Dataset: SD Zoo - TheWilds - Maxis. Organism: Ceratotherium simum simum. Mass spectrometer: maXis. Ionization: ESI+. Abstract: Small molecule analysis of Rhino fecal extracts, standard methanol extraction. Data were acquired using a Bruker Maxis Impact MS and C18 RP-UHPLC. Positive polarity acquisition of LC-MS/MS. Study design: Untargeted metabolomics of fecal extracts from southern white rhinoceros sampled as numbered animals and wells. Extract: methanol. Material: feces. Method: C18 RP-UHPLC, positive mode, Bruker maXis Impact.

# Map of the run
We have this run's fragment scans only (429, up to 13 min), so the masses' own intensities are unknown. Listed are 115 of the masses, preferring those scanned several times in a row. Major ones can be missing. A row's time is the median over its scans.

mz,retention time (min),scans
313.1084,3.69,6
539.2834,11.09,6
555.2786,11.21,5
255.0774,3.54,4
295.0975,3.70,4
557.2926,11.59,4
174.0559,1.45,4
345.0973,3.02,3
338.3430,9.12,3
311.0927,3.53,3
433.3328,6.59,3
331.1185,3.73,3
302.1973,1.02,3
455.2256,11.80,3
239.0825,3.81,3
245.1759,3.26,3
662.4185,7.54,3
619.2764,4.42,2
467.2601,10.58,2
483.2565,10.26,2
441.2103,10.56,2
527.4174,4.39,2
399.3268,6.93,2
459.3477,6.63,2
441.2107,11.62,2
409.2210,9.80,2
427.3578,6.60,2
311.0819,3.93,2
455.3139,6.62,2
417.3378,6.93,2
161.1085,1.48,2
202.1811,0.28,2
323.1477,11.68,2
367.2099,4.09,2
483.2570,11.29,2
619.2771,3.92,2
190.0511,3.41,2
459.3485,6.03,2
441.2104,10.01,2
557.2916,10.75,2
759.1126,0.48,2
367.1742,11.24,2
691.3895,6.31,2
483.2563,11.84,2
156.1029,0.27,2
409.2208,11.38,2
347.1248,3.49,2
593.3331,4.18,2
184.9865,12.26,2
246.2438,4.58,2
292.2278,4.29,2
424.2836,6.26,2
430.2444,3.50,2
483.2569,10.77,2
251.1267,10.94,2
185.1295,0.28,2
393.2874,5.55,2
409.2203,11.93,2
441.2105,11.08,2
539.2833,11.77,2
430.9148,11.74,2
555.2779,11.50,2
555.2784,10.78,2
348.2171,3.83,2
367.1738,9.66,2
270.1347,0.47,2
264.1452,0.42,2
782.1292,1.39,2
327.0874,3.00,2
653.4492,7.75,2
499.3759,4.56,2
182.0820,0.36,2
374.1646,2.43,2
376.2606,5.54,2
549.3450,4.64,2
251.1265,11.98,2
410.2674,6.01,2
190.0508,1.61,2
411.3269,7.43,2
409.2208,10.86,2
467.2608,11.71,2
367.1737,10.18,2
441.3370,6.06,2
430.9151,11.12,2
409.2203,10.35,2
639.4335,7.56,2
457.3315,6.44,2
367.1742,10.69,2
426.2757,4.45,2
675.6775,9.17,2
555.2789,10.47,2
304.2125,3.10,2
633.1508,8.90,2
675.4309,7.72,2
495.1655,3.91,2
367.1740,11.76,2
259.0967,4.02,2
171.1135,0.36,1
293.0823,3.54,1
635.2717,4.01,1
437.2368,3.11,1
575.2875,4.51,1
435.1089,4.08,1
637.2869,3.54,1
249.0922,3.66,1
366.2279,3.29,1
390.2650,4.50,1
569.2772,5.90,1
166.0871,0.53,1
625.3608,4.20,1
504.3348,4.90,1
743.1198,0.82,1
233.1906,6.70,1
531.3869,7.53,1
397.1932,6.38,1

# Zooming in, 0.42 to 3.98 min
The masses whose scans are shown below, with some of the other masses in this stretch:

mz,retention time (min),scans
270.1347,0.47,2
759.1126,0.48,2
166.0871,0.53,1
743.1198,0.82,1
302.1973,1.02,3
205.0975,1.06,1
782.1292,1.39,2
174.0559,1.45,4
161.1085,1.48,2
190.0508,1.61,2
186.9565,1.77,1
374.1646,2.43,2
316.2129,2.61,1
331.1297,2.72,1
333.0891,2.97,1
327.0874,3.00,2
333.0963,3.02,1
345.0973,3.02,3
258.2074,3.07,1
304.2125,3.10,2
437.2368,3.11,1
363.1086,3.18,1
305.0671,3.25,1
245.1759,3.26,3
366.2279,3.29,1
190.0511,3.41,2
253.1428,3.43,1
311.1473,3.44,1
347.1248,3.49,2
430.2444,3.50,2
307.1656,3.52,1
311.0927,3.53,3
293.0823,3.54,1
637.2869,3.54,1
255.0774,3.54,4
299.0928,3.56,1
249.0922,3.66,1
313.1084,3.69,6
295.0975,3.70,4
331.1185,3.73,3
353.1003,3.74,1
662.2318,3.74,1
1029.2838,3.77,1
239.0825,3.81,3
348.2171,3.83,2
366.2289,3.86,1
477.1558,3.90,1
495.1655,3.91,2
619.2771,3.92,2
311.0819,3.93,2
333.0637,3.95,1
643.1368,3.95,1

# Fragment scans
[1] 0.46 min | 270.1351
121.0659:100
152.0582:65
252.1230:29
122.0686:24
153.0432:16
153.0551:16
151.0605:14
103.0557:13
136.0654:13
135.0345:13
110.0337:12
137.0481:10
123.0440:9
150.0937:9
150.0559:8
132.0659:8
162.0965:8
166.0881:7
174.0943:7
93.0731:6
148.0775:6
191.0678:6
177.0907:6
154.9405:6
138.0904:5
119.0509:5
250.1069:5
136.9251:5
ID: Best ion formula, uncertain: C13H20NO5+.
Assigned peaks: 252.1230 C13H18NO4+ (loss of H2O) | 177.0907 C11H13O2+ (loss of C2H7NO3) | 174.0943 C11H12NO+ | 166.0881 C9H12NO2+ | 153.0551 C8H9O3+ | 152.0582 C4H10NO5+ | 151.0605 C5H11O5+ | 150.0937 C9H12NO+ | 150.0559 C8H8NO2+ | 148.0775 C9H10NO+ | 132.0659 C5H10NO3+ | 121.0659 C8H9O+ | 119.0509 C8H7O+ | 103.0557 C8H7+

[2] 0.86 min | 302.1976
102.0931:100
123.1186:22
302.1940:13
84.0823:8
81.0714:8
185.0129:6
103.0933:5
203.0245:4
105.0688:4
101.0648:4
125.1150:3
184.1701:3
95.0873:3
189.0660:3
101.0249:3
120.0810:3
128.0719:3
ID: Tentatively CC1(C)CC(OC(=O)CCC(=O)O)CC(C)(C)N1CCO (C15H27NO5, [M+H]+).
Structure candidates for C15H27NO5 [M+H]+, most likely first: 64% CC1(C)CC(OC(=O)CCC(=O)O)CC(C)(C)N1CCO | 5% CC1(C)CC(O)CC(C)(C)N1CCOC(=O)CCC(=O)O | 4% CCON1C(C)(C)CC(OC(=O)CCC(=O)O)CC1(C)C | 3% CC(O)N1C(C)(C)CC(OC(=O)CCC(=O)O)CC1(C)C | 24% not listed
Assigned peaks: 123.1186 C9H15+ | 102.0931 C5H12NO+ | 84.0823 C5H10N+ | 81.0714 C6H9+

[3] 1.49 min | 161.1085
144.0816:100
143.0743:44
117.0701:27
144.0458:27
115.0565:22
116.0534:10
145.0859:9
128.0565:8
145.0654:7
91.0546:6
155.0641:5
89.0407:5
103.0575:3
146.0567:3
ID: Likely Tryptamine, NCCc1c[nH]c2ccccc12 (C10H12N2, [M+H]+).
Structure candidates for C10H12N2 [M+H]+, most likely first: 81% Tryptamine, NCCc1c[nH]c2ccccc12 | 19% not listed
Assigned peaks: 144.0816 C10H10N+ (loss of NH3) | 117.0701 C9H9+ (loss of CH4N2) | 115.0565 C9H7+ (loss of CH6N2) | 91.0546 C7H7+ (loss of C3H6N2) | 89.0407 C7H5+ (loss of C3H8N2)

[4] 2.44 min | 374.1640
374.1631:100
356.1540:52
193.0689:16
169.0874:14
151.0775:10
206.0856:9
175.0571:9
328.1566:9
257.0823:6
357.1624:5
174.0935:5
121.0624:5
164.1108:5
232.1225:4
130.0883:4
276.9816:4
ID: Best ion formula, uncertain: C17H28NO6S+. This scan alone may not settle the call.
Assigned peaks: 374.1631 precursor | 356.1540 C17H26NO5S+ (loss of H2O) | 328.1566 C16H26NO4S+ (loss of CH2O2) | 206.0856 C8H16NO3S+ | 193.0689 C11H13OS+ | 174.0935 C11H12NO+ | 169.0874 C9H13O3+ | 164.1108 C7H18NOS+ | 151.0775 C9H11O2+ | 130.0883 C6H12NO2+

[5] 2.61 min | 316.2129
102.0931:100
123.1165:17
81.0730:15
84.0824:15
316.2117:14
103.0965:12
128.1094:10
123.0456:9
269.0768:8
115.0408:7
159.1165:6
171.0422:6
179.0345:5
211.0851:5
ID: Ion C16H30NO5+, likely [M+H]+ of C16H29NO5; structure open. Likely class: Fatty Acyls.
Structure candidates for C16H29NO5 [M+H]+, most likely first: 11% COC(=O)CCC(=O)OCCN1C(C)(C)CC(O)CC1(C)C | 3% CC1(C)CC(OC(=O)CCCC(=O)O)CC(C)(C)N1CCO (in silico) | 3% COC(=O)CCC(=O)OC1CC(C)(C)N(CCO)C(C)(C)C1 (in silico) | 83% not listed
Assigned peaks: 316.2117 precursor | 159.1165 C12H15+ | 128.1094 C7H14NO+ | 123.1165 C9H15+ | 115.0408 C5H7O3+ | 102.0931 C5H12NO+ | 84.0824 C5H10N+

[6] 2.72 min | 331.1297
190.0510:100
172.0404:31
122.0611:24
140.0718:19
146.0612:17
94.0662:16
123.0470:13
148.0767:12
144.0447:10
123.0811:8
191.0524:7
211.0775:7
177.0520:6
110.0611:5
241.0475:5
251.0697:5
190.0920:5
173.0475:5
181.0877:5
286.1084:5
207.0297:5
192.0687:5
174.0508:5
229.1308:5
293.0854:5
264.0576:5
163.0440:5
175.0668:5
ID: Best ion formula, uncertain: C17H19N2O5+.
Assigned peaks: 286.1084 C16H16NO4+ (loss of CH3NO) | 211.0775 C14H11O2+ | 207.0297 C10H7O5+ | 192.0687 C10H10NO3+ | 190.0510 C10H8NO3+ | 181.0877 C10H13O3+ | 177.0520 C5H9N2O5+ | 173.0475 C7H9O5+ | 172.0404 C10H6NO2+ | 148.0767 C9H10NO+ | 146.0612 C9H8NO+ | 144.0447 C9H6NO+ | 140.0718 C7H10NO2+ | 123.0811 C8H11O+ | 122.0611 C7H8NO+ | 110.0611 C6H8NO+ | 94.0662 C6H8N+

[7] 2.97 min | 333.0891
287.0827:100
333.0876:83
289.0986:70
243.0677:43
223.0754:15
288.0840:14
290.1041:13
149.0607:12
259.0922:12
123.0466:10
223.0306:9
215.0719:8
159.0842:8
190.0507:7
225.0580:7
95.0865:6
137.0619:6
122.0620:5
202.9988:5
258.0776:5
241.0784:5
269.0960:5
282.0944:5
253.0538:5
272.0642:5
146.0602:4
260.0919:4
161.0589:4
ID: Ion C19H13N2O4+, likely [M+H]+ of C19H12N2O4; structure open.
Structure candidates for C19H12N2O4 [M+H]+, most likely first: 13% O=C(O)C1=C2C(O)=Nc3cccc(c32)C2(C1)C(O)=Nc1ccccc12 | 7% O=C(O)c1c2[nH]c3ccc(O)cc3c2cc2[nH]c3ccc(O)cc3c12 | 80% not listed
Assigned peaks: 333.0876 precursor | 289.0986 C18H13N2O2+ (loss of CO2) | 287.0827 C18H11N2O2+ (loss of CH2O2) | 241.0784 C17H9N2+ (loss of C2H4O4) | 225.0580 C14H9O3+ | 190.0507 C10H8NO3+ | 146.0602 C9H8NO+

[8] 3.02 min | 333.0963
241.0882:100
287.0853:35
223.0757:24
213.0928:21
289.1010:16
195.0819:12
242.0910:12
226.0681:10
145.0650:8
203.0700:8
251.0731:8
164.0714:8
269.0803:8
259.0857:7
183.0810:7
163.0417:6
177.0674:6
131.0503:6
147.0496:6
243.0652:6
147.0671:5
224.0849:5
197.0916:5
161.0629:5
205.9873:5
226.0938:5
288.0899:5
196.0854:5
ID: Best ion formula, uncertain: C17H17O7+. This scan alone may not settle the call.
Assigned peaks: 269.0803 C16H13O4+ (loss of CH2O2 + H2O) | 251.0731 C16H11O3+ | 243.0652 C14H11O4+ (loss of C3H6O3) | 241.0882 C15H13O3+ (loss of C2H4O4) | 223.0757 C15H11O2+ | 213.0928 C14H13O2+ | 203.0700 C12H11O3+ | 195.0819 C14H11O+ | 183.0810 C13H11O+ | 163.0417 C9H7O3+ | 147.0671 C6H11O4+ | 145.0650 C10H9O+ | 131.0503 C9H7O+

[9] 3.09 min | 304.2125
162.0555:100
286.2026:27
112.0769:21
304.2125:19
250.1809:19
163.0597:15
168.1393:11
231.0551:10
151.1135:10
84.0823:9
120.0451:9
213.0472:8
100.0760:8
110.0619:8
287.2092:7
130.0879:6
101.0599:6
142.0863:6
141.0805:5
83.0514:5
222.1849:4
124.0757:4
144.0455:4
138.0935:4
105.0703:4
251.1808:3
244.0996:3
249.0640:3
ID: Ion C15H30NO5+, likely [M+H]+ of C15H29NO5; structure open.

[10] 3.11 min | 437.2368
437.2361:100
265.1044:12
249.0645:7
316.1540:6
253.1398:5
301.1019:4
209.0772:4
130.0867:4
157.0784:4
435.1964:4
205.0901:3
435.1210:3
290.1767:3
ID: Ion formula C18H38NaO10+; adduct and structure open. Another ion of the same compound would help confirm this.

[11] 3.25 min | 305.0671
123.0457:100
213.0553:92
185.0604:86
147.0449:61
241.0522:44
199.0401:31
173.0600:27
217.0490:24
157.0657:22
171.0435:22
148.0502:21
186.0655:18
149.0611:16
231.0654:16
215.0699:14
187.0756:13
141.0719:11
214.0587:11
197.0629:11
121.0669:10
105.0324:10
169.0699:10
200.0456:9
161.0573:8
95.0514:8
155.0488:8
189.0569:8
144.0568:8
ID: Ion C15H13O7+, likely [M+H]+ of C15H12O7; structure open.
Structure candidates for C15H12O7 [M+H]+, most likely first: 10% Pratenol B, O=C(O)C=C(C(=O)CC(=O)O)C1=Cc2ccc(O)cc2OC1 | 90% not listed
Assigned peaks: 241.0522 C14H9O4+ (loss of CH2O2 + H2O) | 231.0654 C13H11O4+ (loss of C2H2O3) | 217.0490 C12H9O4+ (loss of C3H4O3) | 215.0699 C13H11O3+ (loss of C2H2O4) | 213.0553 C13H9O3+ (loss of C2H4O4) | 199.0401 C12H7O3+ | 197.0629 C13H9O2+ | 189.0569 C11H9O3+ | 187.0756 C12H11O2+ | 185.0604 C12H9O2+ | 173.0600 C11H9O2+ | 171.0435 C11H7O2+ | 157.0657 C11H9O+ | 155.0488 C11H7O+ | 149.0611 C9H9O2+ | 147.0449 C9H7O2+ | 141.0719 C11H9+ | 121.0669 C8H9O+ | 95.0514 C6H7O+

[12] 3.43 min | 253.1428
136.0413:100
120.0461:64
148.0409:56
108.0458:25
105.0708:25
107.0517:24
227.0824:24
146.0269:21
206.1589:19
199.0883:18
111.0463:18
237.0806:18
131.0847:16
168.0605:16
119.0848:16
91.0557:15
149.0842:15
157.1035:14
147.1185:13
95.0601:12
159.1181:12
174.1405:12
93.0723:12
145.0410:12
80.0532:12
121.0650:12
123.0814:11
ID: Best ion formula, uncertain: C14H21O4+. The call may need more than this one scan. Some main peaks are unassigned, so the spectrum may be mixed.

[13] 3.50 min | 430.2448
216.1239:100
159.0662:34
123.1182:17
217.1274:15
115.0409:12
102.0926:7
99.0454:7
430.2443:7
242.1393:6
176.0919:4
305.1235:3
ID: Likely COC(=O)CCC(=O)OCCN1C(C)(C)CC(OC(=O)CCC(=O)OC)CC1(C)C (C21H35NO8, [M+H]+).
Structure candidates for C21H35NO8 [M+H]+, most likely first: 78% COC(=O)CCC(=O)OCCN1C(C)(C)CC(OC(=O)CCC(=O)OC)CC1(C)C | 22% not listed
Assigned peaks: 430.2443 precursor | 242.1393 C12H20NO4+ | 216.1239 C10H18NO4+ | 176.0919 C7H14NO4+ | 159.0662 C7H11O4+ (piece *CCOC(=O)CCC(=O)OC) | 123.1182 C9H15+ | 115.0409 C5H7O3+ (piece *C(=O)CCC(=O)OC) | 102.0926 C5H12NO+ | 99.0454 C5H7O2+

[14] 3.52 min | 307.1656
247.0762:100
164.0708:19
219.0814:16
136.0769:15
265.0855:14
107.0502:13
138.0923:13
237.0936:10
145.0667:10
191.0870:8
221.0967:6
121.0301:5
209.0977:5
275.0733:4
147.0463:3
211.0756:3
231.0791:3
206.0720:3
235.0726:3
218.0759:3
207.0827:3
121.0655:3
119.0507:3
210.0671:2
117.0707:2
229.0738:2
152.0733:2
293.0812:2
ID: Ion formula C16H23N2O4+; adduct and structure open. This scan alone may not settle the call. Some main peaks are unassigned, so the spectrum may be mixed.

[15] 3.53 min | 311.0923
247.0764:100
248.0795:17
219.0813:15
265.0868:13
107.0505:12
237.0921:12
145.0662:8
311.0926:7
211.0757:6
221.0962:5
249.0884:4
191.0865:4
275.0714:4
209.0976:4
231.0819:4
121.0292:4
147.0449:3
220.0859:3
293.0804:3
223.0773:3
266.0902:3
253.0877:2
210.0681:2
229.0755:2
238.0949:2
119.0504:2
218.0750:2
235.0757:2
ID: Ion C18H15O5+, likely [M+H]+ of C18H14O5; structure open.
Assigned peaks: 311.0926 precursor | 275.0714 C18H11O3+ (loss of 2 H2O) | 265.0868 C17H13O3+ (loss of CH2O2) | 247.0764 C17H11O2+ (loss of CH2O2 + H2O) | 237.0921 C16H13O2+ (loss of C2H2O3) | 221.0962 C16H13O+ (loss of C2H2O4) | 219.0813 C16H11O+ (loss of C2H4O4) | 211.0757 C14H11O2+ | 191.0865 C15H11+ | 145.0662 C10H9O+ | 107.0505 C7H7O+

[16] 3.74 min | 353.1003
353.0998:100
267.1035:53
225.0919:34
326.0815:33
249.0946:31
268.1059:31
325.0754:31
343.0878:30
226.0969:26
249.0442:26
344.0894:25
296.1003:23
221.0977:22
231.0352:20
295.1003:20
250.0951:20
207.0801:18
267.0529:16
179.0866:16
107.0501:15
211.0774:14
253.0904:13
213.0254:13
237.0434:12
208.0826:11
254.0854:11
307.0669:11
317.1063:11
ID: Ion C18H18NaO6+, likely [M+Na]+ of C18H18O6; structure open.

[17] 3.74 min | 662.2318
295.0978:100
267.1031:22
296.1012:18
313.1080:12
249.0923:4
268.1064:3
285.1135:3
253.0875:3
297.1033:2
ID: Candidate ion formulas, none certain: C28H40NO17+, score 0.46.

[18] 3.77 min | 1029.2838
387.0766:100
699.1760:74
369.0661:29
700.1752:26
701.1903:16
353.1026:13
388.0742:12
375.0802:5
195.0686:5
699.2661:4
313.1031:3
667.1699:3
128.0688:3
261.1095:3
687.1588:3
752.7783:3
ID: Ion C46H54NaO25+, likely [M+Na]+ of C46H54O25; structure open. Another ion of the same compound would help confirm this.
Assigned peaks: 195.0686 C10H11O4+

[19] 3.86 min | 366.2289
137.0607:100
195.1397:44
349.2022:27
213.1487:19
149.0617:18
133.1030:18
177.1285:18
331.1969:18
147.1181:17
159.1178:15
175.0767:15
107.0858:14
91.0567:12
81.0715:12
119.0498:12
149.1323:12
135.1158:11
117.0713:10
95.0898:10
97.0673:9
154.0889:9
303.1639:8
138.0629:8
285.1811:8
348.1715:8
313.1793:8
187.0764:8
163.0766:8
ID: Ion C20H32NO5+, likely [M+NH4]+ of C20H28O5; structure open.
Assigned peaks: 349.2022 C20H29O5+ (loss of NH3) | 313.1793 C20H25O3+ (loss of 2 H2O + NH3) | 303.1639 C18H23O4+ | 213.1487 C12H21O3+ | 195.1397 C12H19O2+ | 187.0764 C12H11O2+ | 177.1285 C12H17O+ | 175.0767 C11H11O2+ | 163.0766 C10H11O2+ | 159.1178 C12H15+ | 154.0889 C8H12NO2+ | 149.1323 C11H17+ | 149.0617 C9H9O2+ | 147.1181 C11H15+ | 137.0607 C8H9O2+ | 133.1030 C10H13+ | 119.0498 C8H7O+ | 117.0713 C9H9+ | 107.0858 C8H11+ | 91.0567 C7H7+ | 81.0715 C6H9+

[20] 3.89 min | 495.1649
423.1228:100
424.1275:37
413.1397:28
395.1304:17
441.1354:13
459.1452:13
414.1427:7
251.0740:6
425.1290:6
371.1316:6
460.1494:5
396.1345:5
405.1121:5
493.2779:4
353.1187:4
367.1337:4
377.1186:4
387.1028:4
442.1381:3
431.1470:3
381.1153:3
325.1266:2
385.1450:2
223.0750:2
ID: Best ion formula, uncertain: C27H27O9+.
Assigned peaks: 459.1452 C27H23O7+ (loss of 2 H2O) | 441.1354 C27H21O6+ (loss of 3 H2O) | 423.1228 C27H19O5+ | 413.1397 C26H21O5+ | 405.1121 C27H17O4+ | 395.1304 C26H19O4+ | 371.1316 C24H19O4+ | 251.0740 C16H11O3+

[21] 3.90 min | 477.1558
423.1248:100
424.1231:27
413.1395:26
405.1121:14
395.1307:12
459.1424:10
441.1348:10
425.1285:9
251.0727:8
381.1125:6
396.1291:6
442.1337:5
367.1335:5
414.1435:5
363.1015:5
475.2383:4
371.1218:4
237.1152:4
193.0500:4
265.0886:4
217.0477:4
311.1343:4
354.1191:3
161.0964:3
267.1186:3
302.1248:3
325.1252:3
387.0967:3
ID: Ion C27H25O8+, likely [M+H]+ of C27H24O8; structure open.
Assigned peaks: 459.1424 C27H23O7+ (loss of H2O) | 441.1348 C27H21O6+ (loss of 2 H2O) | 423.1248 C27H19O5+ (loss of 3 H2O) | 413.1395 C26H21O5+ (loss of CH2O2 + H2O) | 405.1121 C27H17O4+ | 395.1307 C26H19O4+ | 381.1125 C25H17O4+ | 367.1335 C25H19O3+ | 363.1015 C25H15O3+ | 251.0727 C16H11O3+

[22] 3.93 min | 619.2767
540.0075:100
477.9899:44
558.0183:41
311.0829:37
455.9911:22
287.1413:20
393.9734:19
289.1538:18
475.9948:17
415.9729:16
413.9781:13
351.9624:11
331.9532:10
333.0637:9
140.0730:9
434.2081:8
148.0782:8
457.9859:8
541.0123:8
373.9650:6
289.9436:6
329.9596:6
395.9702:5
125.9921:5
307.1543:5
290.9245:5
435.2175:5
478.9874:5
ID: Ion formula C33H39N4O8+; adduct and structure open. This scan alone may not settle the call. Some main peaks are unassigned, so the spectrum may be mixed.

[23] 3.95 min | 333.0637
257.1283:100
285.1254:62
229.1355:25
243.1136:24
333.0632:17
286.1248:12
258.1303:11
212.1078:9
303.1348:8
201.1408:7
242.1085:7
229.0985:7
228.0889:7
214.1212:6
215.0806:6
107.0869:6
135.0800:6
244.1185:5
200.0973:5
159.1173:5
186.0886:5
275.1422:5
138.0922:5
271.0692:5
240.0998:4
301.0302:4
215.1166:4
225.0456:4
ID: Ion formula C12H14N4NaO4S+; adduct and structure open. Another ion of the same compound would help confirm this. Some main peaks are unassigned, so the spectrum may be mixed.

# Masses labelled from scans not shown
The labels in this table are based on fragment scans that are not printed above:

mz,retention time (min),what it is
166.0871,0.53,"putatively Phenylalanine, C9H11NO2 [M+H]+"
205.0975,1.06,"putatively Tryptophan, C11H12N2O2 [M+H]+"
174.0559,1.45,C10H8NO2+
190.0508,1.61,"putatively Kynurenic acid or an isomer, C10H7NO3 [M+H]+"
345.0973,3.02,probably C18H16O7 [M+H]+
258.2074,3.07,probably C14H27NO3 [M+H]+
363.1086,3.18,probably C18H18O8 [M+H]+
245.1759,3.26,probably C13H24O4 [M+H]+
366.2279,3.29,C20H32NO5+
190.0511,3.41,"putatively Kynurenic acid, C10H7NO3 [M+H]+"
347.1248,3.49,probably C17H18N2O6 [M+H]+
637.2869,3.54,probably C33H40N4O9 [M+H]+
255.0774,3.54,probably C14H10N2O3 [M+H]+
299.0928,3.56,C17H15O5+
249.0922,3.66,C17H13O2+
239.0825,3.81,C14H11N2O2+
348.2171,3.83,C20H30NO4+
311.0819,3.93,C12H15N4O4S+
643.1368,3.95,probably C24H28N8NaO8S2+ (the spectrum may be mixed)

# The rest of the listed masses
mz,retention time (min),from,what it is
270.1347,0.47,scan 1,tentatively C13H20NO5+
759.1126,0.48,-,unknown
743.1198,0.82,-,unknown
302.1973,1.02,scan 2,"tentatively CC1(C)CC(OC(=O)CCC(=O)O)CC(C)(C)N1CCO, C15H27NO5 [M+H]+, usually a lab contaminant"
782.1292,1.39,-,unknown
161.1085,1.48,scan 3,"likely Tryptamine, C10H12N2 [M+H]+"
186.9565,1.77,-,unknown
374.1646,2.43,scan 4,tentatively C17H28NO6S+
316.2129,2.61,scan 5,probably C16H29NO5 [M+H]+
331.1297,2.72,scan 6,tentatively C17H19N2O5+
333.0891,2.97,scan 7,probably C19H12N2O4 [M+H]+
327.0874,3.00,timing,probably [M+H-H2O]+ of the molecule that gives 345.0973 (C18H16O7)
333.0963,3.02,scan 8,tentatively C17H17O7+
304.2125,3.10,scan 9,probably C15H29NO5 [M+H]+
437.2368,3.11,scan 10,probably C18H38NaO10+
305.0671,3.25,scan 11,probably C15H12O7 [M+H]+
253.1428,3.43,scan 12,tentatively C14H21O4+ (the spectrum may be mixed)
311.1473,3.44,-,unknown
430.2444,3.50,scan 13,"likely COC(=O)CCC(=O)OCCN1C(C)(C)CC(OC(=O)CCC(=O)OC)CC1(C)C, C21H35NO8 [M+H]+, usually a lab contaminant"
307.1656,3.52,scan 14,probably C16H23N2O4+ (the spectrum may be mixed)
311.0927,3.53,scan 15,probably C18H14O5 [M+H]+
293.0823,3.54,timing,probably [M+H-H2O]+ of the molecule that gives 311.0927 (C18H14O5)
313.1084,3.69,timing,probably [M+H-H2O]+ of the molecule that gives 353.1003 (C18H18O6)
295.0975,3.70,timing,probably [M+H-2H2O]+ of the molecule that gives 353.1003 (C18H18O6)
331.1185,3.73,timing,probably [M+H]+ of the molecule that gives 353.1003 (C18H18O6)
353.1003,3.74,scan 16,probably C18H18O6 [M+Na]+
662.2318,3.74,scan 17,unknown
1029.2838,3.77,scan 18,probably C46H54O25 [M+Na]+
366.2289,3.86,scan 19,probably C20H28O5 [M+NH4]+
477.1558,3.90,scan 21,probably C27H24O8 [M+H]+
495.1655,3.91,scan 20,tentatively C27H27O9+
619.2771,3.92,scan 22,probably C33H39N4O8+ (the spectrum may be mixed)
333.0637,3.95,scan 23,probably C12H14N4NaO4S+ (the spectrum may be mixed)

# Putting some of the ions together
- At 3.02 min, 2 masses probably come from one molecule, C18H16O7: 345.0973 [M+H]+ and 327.0874 [M+H-H2O]+.
- At 3.53 min, 2 masses probably come from one molecule, C18H14O5: 311.0927 [M+H]+ and 293.0823 [M+H-H2O]+.
- At 3.74 min, 4 masses probably come from one molecule, C18H18O6: 353.1003 [M+Na]+, 331.1185 [M+H]+, 313.1084 [M+H-H2O]+ and 295.0975 [M+H-2H2O]+.